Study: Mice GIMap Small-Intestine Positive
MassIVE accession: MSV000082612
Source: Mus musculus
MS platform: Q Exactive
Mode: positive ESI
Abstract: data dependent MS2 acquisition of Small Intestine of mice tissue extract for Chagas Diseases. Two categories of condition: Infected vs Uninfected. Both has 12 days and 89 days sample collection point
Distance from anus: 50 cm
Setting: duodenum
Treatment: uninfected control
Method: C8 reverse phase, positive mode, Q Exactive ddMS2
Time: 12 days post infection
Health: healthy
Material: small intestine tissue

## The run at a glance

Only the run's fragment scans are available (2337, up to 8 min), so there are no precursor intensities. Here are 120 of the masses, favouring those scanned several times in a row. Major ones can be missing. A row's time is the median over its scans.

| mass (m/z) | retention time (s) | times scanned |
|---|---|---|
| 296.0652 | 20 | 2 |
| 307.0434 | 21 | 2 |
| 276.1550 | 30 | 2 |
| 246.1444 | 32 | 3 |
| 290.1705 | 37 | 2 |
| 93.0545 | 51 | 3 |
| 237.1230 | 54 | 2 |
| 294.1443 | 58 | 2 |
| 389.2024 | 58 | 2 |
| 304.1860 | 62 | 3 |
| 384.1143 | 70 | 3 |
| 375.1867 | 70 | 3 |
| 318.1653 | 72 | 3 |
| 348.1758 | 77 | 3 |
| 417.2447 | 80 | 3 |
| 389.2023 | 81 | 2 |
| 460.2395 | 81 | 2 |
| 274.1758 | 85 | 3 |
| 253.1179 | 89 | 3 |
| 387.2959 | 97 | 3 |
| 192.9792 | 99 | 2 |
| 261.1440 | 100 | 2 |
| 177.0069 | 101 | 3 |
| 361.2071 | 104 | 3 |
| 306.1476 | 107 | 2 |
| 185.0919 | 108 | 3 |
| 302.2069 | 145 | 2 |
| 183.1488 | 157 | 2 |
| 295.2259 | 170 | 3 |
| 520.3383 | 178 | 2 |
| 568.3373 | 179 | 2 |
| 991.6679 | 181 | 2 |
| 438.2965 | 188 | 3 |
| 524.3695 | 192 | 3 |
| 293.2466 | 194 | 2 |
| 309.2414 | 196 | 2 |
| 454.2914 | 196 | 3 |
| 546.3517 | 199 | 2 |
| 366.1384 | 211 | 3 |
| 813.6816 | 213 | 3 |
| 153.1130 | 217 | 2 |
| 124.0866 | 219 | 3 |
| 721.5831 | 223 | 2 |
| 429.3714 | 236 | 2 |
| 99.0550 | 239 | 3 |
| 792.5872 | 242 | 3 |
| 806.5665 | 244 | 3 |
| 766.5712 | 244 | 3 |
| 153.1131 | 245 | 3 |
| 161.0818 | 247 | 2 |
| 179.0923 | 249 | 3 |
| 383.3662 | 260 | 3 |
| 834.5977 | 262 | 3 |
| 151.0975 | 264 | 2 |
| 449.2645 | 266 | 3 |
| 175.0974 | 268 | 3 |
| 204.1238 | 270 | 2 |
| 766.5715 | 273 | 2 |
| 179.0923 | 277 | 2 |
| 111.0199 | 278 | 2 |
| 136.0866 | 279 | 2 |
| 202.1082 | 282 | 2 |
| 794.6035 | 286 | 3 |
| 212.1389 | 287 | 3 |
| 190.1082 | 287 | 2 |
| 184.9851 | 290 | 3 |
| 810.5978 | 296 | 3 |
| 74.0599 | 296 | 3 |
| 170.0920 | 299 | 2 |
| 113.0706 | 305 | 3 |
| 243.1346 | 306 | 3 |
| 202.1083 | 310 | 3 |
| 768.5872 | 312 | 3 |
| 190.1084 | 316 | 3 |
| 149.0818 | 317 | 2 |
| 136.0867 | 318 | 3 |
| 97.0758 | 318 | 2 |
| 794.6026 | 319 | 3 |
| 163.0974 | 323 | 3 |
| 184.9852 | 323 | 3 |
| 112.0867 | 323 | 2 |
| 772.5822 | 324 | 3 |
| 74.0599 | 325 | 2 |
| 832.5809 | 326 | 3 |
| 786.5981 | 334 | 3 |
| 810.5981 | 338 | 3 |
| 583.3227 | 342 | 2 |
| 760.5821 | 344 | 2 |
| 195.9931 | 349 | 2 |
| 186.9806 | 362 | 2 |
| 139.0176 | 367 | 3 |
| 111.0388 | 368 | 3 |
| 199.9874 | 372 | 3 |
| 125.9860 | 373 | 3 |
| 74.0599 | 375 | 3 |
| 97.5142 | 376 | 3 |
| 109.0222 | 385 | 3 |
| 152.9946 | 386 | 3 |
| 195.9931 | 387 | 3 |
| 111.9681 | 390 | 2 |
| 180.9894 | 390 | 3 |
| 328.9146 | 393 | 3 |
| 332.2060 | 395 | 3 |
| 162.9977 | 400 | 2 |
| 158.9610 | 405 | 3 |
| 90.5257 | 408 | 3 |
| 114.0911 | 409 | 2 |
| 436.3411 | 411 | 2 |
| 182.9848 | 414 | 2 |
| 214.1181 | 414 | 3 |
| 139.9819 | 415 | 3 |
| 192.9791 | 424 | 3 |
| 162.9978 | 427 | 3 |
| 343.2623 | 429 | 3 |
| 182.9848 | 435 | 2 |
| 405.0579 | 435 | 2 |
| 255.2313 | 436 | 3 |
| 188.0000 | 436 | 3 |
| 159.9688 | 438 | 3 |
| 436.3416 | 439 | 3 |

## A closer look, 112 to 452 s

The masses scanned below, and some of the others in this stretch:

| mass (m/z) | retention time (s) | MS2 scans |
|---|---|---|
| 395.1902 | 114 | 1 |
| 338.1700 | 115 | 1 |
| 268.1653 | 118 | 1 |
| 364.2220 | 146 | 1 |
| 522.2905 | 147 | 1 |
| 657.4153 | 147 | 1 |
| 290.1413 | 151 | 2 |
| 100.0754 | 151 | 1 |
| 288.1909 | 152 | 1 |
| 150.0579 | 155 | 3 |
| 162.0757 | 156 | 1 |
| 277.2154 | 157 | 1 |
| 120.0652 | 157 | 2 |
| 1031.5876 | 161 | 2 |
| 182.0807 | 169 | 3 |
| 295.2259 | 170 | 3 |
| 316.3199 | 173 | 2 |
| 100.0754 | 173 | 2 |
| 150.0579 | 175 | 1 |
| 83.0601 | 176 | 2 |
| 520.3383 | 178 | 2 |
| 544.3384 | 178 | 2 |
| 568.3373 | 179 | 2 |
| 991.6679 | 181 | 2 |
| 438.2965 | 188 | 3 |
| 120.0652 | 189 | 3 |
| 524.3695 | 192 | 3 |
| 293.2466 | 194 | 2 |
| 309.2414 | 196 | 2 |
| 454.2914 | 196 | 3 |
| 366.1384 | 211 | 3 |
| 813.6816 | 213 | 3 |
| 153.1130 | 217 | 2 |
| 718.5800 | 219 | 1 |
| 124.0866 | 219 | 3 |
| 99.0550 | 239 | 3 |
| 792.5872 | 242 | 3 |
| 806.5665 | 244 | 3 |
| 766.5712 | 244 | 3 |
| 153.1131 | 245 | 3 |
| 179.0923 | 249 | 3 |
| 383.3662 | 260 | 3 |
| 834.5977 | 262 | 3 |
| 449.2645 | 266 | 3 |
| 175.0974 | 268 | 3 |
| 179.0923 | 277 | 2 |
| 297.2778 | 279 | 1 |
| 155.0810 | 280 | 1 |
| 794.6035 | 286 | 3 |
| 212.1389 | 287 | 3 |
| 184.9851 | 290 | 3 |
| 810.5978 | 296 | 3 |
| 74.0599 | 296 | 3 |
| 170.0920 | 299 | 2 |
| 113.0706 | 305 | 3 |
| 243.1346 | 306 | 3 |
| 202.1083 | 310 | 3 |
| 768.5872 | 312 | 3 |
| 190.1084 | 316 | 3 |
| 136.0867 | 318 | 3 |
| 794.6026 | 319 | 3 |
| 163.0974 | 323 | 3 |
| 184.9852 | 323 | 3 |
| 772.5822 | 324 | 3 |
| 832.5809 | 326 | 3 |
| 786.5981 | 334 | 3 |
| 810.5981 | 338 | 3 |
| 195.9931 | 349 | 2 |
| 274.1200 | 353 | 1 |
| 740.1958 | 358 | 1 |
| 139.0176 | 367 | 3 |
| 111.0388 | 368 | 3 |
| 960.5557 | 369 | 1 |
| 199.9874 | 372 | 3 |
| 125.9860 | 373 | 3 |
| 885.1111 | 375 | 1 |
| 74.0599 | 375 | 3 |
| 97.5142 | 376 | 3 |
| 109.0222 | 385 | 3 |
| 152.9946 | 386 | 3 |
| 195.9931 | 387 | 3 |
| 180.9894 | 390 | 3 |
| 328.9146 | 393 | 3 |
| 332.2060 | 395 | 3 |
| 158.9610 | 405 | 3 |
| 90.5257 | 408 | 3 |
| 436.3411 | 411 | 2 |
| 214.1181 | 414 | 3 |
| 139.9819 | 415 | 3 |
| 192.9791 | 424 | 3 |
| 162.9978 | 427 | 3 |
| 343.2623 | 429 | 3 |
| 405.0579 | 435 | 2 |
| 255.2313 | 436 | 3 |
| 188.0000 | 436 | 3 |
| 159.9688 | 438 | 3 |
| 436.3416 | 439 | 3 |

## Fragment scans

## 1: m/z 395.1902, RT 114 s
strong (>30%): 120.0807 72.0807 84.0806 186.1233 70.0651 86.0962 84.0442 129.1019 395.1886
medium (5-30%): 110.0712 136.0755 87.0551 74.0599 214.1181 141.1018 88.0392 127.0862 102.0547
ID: Ion C18H27N4O6+, likely [M+H]+ of C18H26N4O6; structure open. This scan alone may not settle the call.
Chance of each structure for C18H26N4O6 [M+H]+: CC(C)C(N)C(=O)NCC(=O)NCC(=O)NC(Cc1ccc(O)cc1)C(=O)O (in silico) (0.16); something else (0.84)

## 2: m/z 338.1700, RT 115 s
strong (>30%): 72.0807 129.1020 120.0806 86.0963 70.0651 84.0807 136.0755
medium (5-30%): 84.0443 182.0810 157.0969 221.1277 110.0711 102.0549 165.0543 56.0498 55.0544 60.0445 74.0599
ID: Tentatively Val-Gly-Tyr, CC(C)C(N)C(=O)NCC(=O)NC(Cc1ccc(O)cc1)C(=O)O or a related isomer (C16H23N3O5, [M+H]+).
Chance of each structure for C16H23N3O5 [M+H]+: Val-Gly-Tyr, CC(C)C(N)C(=O)NCC(=O)NC(Cc1ccc(O)cc1)C(=O)O (0.34); Gly-Val-Tyr, CC(C)C(NC(=O)CN)C(=O)NC(Cc1ccc(O)cc1)C(=O)O (0.08); something else (0.58)

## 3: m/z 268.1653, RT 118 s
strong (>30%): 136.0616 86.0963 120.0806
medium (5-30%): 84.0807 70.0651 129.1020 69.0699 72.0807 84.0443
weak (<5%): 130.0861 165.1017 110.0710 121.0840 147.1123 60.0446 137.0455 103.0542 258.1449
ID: Fragments with one fitting formula: 129.1020 C6H13N2O+, 120.0806 C8H10N+, 86.0963 C5H12N+, 84.0807 C5H10N+, 70.0651 C4H8N+.

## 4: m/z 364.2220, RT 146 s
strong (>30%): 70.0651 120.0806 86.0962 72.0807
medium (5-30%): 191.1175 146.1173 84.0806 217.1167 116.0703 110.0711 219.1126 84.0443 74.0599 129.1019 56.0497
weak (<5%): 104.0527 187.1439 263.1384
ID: Ion C19H30N3O4+, likely [M+H]+ of C19H29N3O4; structure open. This scan alone may not settle the call.

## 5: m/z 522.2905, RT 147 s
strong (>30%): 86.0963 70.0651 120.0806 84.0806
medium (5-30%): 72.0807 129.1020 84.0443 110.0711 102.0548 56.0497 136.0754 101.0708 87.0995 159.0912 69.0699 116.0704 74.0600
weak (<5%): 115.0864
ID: Ion formula probably C25H40N5O7+.

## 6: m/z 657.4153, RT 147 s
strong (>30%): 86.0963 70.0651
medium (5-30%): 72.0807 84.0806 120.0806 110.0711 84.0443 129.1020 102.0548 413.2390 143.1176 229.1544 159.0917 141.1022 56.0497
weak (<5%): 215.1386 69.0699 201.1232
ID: Formula candidates: C30H61N2O13+, score 0.14. Fragments with one fitting formula: 120.0806 C8H10N+, 86.0963 C5H12N+, 84.0806 C5H10N+, 72.0807 C4H10N+, 70.0651 C4H8N+.

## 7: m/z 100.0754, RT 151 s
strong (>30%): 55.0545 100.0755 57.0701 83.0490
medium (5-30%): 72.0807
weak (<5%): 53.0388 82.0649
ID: The ion is C5H10NO+.

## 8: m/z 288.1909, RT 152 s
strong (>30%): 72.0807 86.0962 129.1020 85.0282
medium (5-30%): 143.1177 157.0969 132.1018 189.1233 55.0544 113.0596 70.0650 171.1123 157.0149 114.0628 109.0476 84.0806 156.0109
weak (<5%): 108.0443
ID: Ion C13H26N3O4+, likely [M+H]+ of C13H25N3O4; structure open.
Chance of each structure for C13H25N3O4 [M+H]+: Val-Gly-Ile, CCC(C)C(NC(=O)CNC(=O)C(N)C(C)C)C(=O)O (0.36); Val-Gly-Leu, CC(C)CC(NC(=O)CNC(=O)C(N)C(C)C)C(=O)O (0.09); something else (0.55)

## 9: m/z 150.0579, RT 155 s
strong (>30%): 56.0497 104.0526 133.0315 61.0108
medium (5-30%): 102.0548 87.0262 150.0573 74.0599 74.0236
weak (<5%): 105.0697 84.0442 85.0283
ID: [M+H]+ of Methionine (C5H11NO2S); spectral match. CSCCC(N)C(=O)O. Compound class: Organic acids and derivatives > Carboxylic acids and derivatives.

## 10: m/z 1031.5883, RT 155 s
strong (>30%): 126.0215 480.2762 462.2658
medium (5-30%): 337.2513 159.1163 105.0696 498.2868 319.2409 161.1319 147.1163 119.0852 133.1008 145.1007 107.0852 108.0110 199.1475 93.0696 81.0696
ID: The ion is C52H91N2O14S2+. Class: Steroids and steroid derivatives.

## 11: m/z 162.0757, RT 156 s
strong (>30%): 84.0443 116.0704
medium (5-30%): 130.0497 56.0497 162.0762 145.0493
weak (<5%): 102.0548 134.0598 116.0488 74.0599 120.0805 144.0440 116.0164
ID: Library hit: Glutamic acid gamma methyl ester; C6H11NO4; [M+H]+; COC(=O)CCC(N)C(=O)O.

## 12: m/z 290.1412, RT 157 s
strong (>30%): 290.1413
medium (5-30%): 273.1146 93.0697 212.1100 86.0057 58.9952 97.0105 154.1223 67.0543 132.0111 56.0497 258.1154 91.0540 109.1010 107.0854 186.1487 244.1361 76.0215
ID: Ion C13H24NO4S+, likely [M+H]+ of C13H23NO4S; structure open. Class: Carboxylic acids and derivatives.
Chance of each structure for C13H23NO4S [M+H]+: COC(=O)CCCCCCCC1NC(C(=O)O)CS1 (in silico) (0.19); something else (0.81)

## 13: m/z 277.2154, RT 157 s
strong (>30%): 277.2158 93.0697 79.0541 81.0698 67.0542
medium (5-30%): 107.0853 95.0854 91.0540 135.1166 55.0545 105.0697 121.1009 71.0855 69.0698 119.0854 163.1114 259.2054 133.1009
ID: The ion is C18H29O2+.

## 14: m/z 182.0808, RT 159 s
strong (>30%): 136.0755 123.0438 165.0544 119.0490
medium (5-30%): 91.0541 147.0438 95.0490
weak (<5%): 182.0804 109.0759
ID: The ion is C9H12NO3+. Class: Carboxylic acids and derivatives.

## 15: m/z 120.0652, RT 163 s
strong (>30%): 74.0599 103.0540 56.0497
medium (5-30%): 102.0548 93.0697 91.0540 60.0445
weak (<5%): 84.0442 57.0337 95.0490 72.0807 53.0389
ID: Ion C4H10NO3+, likely [M+H]+ of C4H9NO3; structure open. Class: Carboxylic acids and derivatives.
Chance of each structure for C4H9NO3 [M+H]+: threonine, CC(O)C(N)C(=O)O (0.44); O=C(O)CNCCO (0.07); something else (0.49)

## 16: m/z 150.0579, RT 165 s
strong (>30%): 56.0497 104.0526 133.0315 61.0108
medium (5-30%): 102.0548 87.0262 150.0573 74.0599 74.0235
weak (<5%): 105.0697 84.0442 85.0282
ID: [M+H]+ of Methionine (C5H11NO2S); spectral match. CSCCC(N)C(=O)O. Class: Organic acids and derivatives > Carboxylic acids and derivatives.

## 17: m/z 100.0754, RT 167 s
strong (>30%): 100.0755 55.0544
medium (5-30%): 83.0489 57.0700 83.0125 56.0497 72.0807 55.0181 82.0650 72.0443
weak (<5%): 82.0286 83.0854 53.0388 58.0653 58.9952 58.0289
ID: The ion is C5H10NO+.

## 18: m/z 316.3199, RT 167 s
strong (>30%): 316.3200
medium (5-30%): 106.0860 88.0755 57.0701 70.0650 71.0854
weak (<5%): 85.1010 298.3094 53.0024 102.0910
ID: The ion is C19H42NO2+.

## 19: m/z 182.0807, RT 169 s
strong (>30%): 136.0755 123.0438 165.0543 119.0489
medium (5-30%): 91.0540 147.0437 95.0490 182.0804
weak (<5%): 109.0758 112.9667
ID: The ion is C9H12NO3+. Class: Carboxylic acids and derivatives.

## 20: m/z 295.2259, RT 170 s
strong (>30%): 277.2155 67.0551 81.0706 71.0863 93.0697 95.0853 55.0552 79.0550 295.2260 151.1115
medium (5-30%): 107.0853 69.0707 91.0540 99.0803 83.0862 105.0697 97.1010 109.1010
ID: FA 18:3;O, C18H30O3, [M+H]+ (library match). The places of the oxygens and of any double bond are not determined. Belongs to fatty acid.

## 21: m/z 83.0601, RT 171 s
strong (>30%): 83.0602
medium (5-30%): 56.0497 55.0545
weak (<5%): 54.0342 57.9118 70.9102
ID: The ion is C4H7N2+. Possibly formed in the source.

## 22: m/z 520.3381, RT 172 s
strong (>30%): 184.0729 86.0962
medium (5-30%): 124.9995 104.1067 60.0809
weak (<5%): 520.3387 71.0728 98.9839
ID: Lipid: LPC 18:2 (C26H50NO7P, [M+H]+).

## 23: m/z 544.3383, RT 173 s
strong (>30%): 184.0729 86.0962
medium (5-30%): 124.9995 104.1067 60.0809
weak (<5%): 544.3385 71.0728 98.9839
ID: The ion is C26H52NNaO7P+. Class: Glycerophospholipids. Another ion of the same compound would help confirm this.

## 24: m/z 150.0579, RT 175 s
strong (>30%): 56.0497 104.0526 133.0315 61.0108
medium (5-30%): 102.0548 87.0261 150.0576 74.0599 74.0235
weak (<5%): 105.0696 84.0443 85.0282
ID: C5H11NO2S, seen as [M+H]+. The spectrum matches Methionine, CSCCC(N)C(=O)O (MSI level 2). (Organic acids and derivatives > Carboxylic acids and derivatives)

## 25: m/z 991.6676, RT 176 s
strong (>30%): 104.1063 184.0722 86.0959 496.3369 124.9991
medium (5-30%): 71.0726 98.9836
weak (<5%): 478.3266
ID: The ion is C48H101N2O14P2+. Class: Glycerophospholipids.

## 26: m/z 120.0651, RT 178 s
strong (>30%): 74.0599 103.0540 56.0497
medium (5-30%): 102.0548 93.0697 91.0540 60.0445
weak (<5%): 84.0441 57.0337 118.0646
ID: Ion C4H10NO3+, likely [M+H]+ of C4H9NO3; structure open. Class: Carboxylic acids and derivatives.
Chance of each structure for C4H9NO3 [M+H]+: threonine, CC(O)C(N)C(=O)O (0.44); O=C(O)CNCCO (0.07); something else (0.49)

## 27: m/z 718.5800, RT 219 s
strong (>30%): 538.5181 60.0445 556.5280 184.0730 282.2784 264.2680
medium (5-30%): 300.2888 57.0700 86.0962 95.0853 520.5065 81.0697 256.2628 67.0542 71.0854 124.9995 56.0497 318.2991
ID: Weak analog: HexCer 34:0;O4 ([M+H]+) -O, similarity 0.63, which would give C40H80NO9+. Formula candidates: C40H80NO9+, score 0.83. Top candidate: [M+H]+ of C40H79NO9. Losses from the precursor: C6H10O5 to 556.5280, C6H12O6 to 538.5181. Fragments with one fitting formula: 95.0853 C7H11+, 86.0962 C5H12N+, 81.0697 C6H9+, 60.0445 C2H6NO+, 57.0700 C4H9+.

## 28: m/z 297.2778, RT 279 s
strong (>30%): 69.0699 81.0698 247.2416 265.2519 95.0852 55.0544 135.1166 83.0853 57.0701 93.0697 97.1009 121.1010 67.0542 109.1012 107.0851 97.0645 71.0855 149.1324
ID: Tentatively the lipid FA 18:1 methyl ester (C19H36O2, [M+H]+).

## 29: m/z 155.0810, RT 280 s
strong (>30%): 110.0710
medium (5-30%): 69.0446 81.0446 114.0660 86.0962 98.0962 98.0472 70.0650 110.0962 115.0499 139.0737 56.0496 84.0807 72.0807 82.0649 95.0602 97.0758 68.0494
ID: Ion formula probably C7H11N2O2+. Much of the strong signal is not assigned to this ion.

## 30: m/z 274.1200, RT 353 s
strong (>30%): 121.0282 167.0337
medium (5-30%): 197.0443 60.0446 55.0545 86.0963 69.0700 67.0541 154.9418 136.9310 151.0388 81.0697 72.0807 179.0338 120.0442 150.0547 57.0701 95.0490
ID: Formula candidates: C12H21NO4P+, score 0.24. Fragments with one fitting formula: 86.0963 C5H12N+, 69.0700 C5H9+, 67.0541 C5H7+, 60.0446 C2H6NO+, 55.0545 C4H7+.

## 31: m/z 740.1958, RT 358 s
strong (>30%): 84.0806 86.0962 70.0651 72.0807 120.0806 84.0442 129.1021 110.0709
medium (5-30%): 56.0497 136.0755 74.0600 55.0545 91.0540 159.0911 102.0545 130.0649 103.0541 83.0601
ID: Fragments with one fitting formula: 120.0806 C8H10N+, 86.0962 C5H12N+, 84.0806 C5H10N+, 72.0807 C4H10N+, 70.0651 C4H8N+.

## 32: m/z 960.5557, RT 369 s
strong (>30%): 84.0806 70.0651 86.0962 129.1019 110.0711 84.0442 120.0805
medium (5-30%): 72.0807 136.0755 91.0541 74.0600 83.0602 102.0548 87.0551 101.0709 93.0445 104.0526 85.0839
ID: Fragments with one fitting formula: 129.1019 C6H13N2O+, 110.0711 C5H8N3+, 86.0962 C5H12N+, 84.0806 C5H10N+, 70.0651 C4H8N+.

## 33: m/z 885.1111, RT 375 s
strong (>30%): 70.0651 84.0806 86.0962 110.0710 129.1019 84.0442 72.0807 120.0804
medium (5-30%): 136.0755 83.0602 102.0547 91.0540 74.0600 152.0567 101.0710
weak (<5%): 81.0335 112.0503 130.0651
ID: Fragments with one fitting formula: 129.1019 C6H13N2O+, 110.0710 C5H8N3+, 86.0962 C5H12N+, 84.0806 C5H10N+, 70.0651 C4H8N+.

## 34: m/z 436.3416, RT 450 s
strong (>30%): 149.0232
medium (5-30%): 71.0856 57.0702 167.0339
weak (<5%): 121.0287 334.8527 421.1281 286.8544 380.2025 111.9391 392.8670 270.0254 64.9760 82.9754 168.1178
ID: Ion C26H46NO4+, likely [M+NH4]+ of C26H42O4; structure open. Class: Benzene and substituted derivatives.
Chance of each structure for C26H42O4 [M+NH4]+: Dinonyl phthalate, CCCCCCCCCOC(=O)c1ccccc1C(=O)OCCCCCCCCC (0.11); Octyl decyl phthalate, CCCCCCCCCCOC(=O)c1ccccc1C(=O)OCCCCCCCC (0.05); 1-O-heptyl 2-O-undecyl benzene-1,2-dicarboxylate, CCCCCCCCCCCOC(=O)c1ccccc1C(=O)OCCCCCCC (0.04); bis(2-ethylheptyl) benzene-1,2-dicarboxylate, CCCCCC(CC)COC(=O)c1ccccc1C(=O)OCC(CC)CCCCC (0.03); something else (0.77)

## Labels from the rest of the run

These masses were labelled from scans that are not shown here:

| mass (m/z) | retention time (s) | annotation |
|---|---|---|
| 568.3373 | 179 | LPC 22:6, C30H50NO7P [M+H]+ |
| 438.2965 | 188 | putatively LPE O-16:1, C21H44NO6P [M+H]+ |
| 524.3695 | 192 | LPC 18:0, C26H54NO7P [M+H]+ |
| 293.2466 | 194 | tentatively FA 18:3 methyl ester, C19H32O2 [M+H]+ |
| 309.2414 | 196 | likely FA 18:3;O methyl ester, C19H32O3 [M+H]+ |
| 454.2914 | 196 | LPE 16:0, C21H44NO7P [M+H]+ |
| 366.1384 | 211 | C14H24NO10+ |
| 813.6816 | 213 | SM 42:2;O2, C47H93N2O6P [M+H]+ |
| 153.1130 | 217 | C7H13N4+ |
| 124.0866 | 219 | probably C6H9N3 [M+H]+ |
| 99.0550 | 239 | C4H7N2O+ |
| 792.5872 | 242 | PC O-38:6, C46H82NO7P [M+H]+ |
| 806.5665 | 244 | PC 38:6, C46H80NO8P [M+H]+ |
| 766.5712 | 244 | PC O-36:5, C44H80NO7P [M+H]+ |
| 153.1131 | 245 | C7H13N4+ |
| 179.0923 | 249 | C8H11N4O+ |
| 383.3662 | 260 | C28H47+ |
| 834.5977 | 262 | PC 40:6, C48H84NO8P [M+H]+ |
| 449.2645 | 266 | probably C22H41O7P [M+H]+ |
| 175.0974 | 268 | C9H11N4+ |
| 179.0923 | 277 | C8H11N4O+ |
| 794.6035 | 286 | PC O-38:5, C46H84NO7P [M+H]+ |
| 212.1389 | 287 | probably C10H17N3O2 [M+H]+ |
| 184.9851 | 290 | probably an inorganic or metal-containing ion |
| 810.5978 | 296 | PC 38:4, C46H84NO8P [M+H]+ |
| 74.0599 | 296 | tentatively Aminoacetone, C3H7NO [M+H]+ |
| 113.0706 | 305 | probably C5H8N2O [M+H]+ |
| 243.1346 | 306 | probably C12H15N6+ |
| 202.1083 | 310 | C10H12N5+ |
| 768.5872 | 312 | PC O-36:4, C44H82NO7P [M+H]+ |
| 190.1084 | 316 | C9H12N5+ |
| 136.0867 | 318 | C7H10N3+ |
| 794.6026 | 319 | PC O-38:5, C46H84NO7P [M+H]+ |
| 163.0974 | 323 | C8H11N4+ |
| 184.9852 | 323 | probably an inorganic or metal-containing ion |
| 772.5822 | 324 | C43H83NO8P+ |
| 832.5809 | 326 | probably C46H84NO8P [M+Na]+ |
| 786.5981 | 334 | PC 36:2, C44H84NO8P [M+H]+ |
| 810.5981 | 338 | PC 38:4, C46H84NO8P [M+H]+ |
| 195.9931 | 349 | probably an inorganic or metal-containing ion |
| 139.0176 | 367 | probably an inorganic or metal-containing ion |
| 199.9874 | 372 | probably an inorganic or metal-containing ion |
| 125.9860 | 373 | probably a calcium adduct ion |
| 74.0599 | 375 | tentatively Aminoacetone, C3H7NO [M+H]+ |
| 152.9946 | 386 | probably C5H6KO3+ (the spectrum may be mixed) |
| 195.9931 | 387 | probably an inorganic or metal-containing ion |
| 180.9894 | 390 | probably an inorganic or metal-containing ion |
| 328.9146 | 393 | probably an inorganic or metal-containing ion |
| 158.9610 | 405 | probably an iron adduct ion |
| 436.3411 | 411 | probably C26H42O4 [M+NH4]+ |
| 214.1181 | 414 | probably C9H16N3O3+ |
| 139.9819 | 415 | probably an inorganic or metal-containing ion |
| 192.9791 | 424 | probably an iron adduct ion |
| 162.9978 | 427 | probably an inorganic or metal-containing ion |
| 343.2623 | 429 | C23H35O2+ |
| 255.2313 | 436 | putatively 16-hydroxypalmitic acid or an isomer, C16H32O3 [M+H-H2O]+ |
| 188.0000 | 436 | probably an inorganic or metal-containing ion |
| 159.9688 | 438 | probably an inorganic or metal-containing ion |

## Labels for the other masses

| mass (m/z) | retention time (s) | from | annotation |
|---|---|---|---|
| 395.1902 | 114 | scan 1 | probably C18H26N4O6 [M+H]+ |
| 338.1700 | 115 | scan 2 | tentatively Val-Gly-Tyr or an isomer, C16H23N3O5 [M+H]+ |
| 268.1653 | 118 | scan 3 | unlabelled |
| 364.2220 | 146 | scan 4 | probably C19H29N3O4 [M+H]+ |
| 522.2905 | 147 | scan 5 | tentatively C25H40N5O7+ |
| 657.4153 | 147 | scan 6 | unlabelled |
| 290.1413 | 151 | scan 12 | probably C13H23NO4S [M+H]+ |
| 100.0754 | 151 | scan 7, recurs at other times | C5H10NO+ (perhaps background, or a peak's tail) |
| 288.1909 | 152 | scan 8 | probably C13H25N3O4 [M+H]+ |
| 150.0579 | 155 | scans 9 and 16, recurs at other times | putatively Methionine, C5H11NO2S [M+H]+ (perhaps background, or a peak's tail) |
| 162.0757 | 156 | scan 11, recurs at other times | putatively Glutamic acid gamma methyl ester, C6H11NO4 [M+H]+ (perhaps background, or a peak's tail) |
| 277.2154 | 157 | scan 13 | C18H29O2+ |
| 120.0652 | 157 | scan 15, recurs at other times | probably C4H9NO3 [M+H]+ (perhaps background, or a peak's tail) |
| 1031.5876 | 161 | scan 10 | C52H91N2O14S2+ |
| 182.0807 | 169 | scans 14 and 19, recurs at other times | C9H12NO3+ (perhaps background, or a peak's tail) |
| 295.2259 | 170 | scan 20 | putatively FA 18:3;O, C18H30O3 [M+H]+ |
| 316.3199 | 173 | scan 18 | C19H42NO2+ |
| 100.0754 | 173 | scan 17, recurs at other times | C5H10NO+ (perhaps background, or a peak's tail) |
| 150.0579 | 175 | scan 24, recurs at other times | putatively Methionine, C5H11NO2S [M+H]+ (perhaps background, or a peak's tail) |
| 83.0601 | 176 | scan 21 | C4H7N2+ |
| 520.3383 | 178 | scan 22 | LPC 18:2, C26H50NO7P [M+H]+ |
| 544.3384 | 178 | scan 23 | probably C26H52NNaO7P+ |
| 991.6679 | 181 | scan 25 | C48H101N2O14P2+ |
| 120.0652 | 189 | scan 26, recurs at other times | probably C4H9NO3 [M+H]+ (perhaps background, or a peak's tail) |
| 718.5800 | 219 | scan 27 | unlabelled |
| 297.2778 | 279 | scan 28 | tentatively FA 18:1 methyl ester, C19H36O2 [M+H]+ |
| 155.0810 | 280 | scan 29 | tentatively C7H11N2O2+ (the spectrum may be mixed) |
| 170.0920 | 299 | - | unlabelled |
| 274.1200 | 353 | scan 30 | unlabelled |
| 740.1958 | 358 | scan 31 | unlabelled |
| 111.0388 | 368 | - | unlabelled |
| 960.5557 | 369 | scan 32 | unlabelled |
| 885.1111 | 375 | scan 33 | unlabelled |
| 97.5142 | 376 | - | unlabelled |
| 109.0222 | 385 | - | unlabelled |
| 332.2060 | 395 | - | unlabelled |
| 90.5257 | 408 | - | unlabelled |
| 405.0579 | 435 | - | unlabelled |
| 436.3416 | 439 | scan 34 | probably C26H42O4 [M+NH4]+ |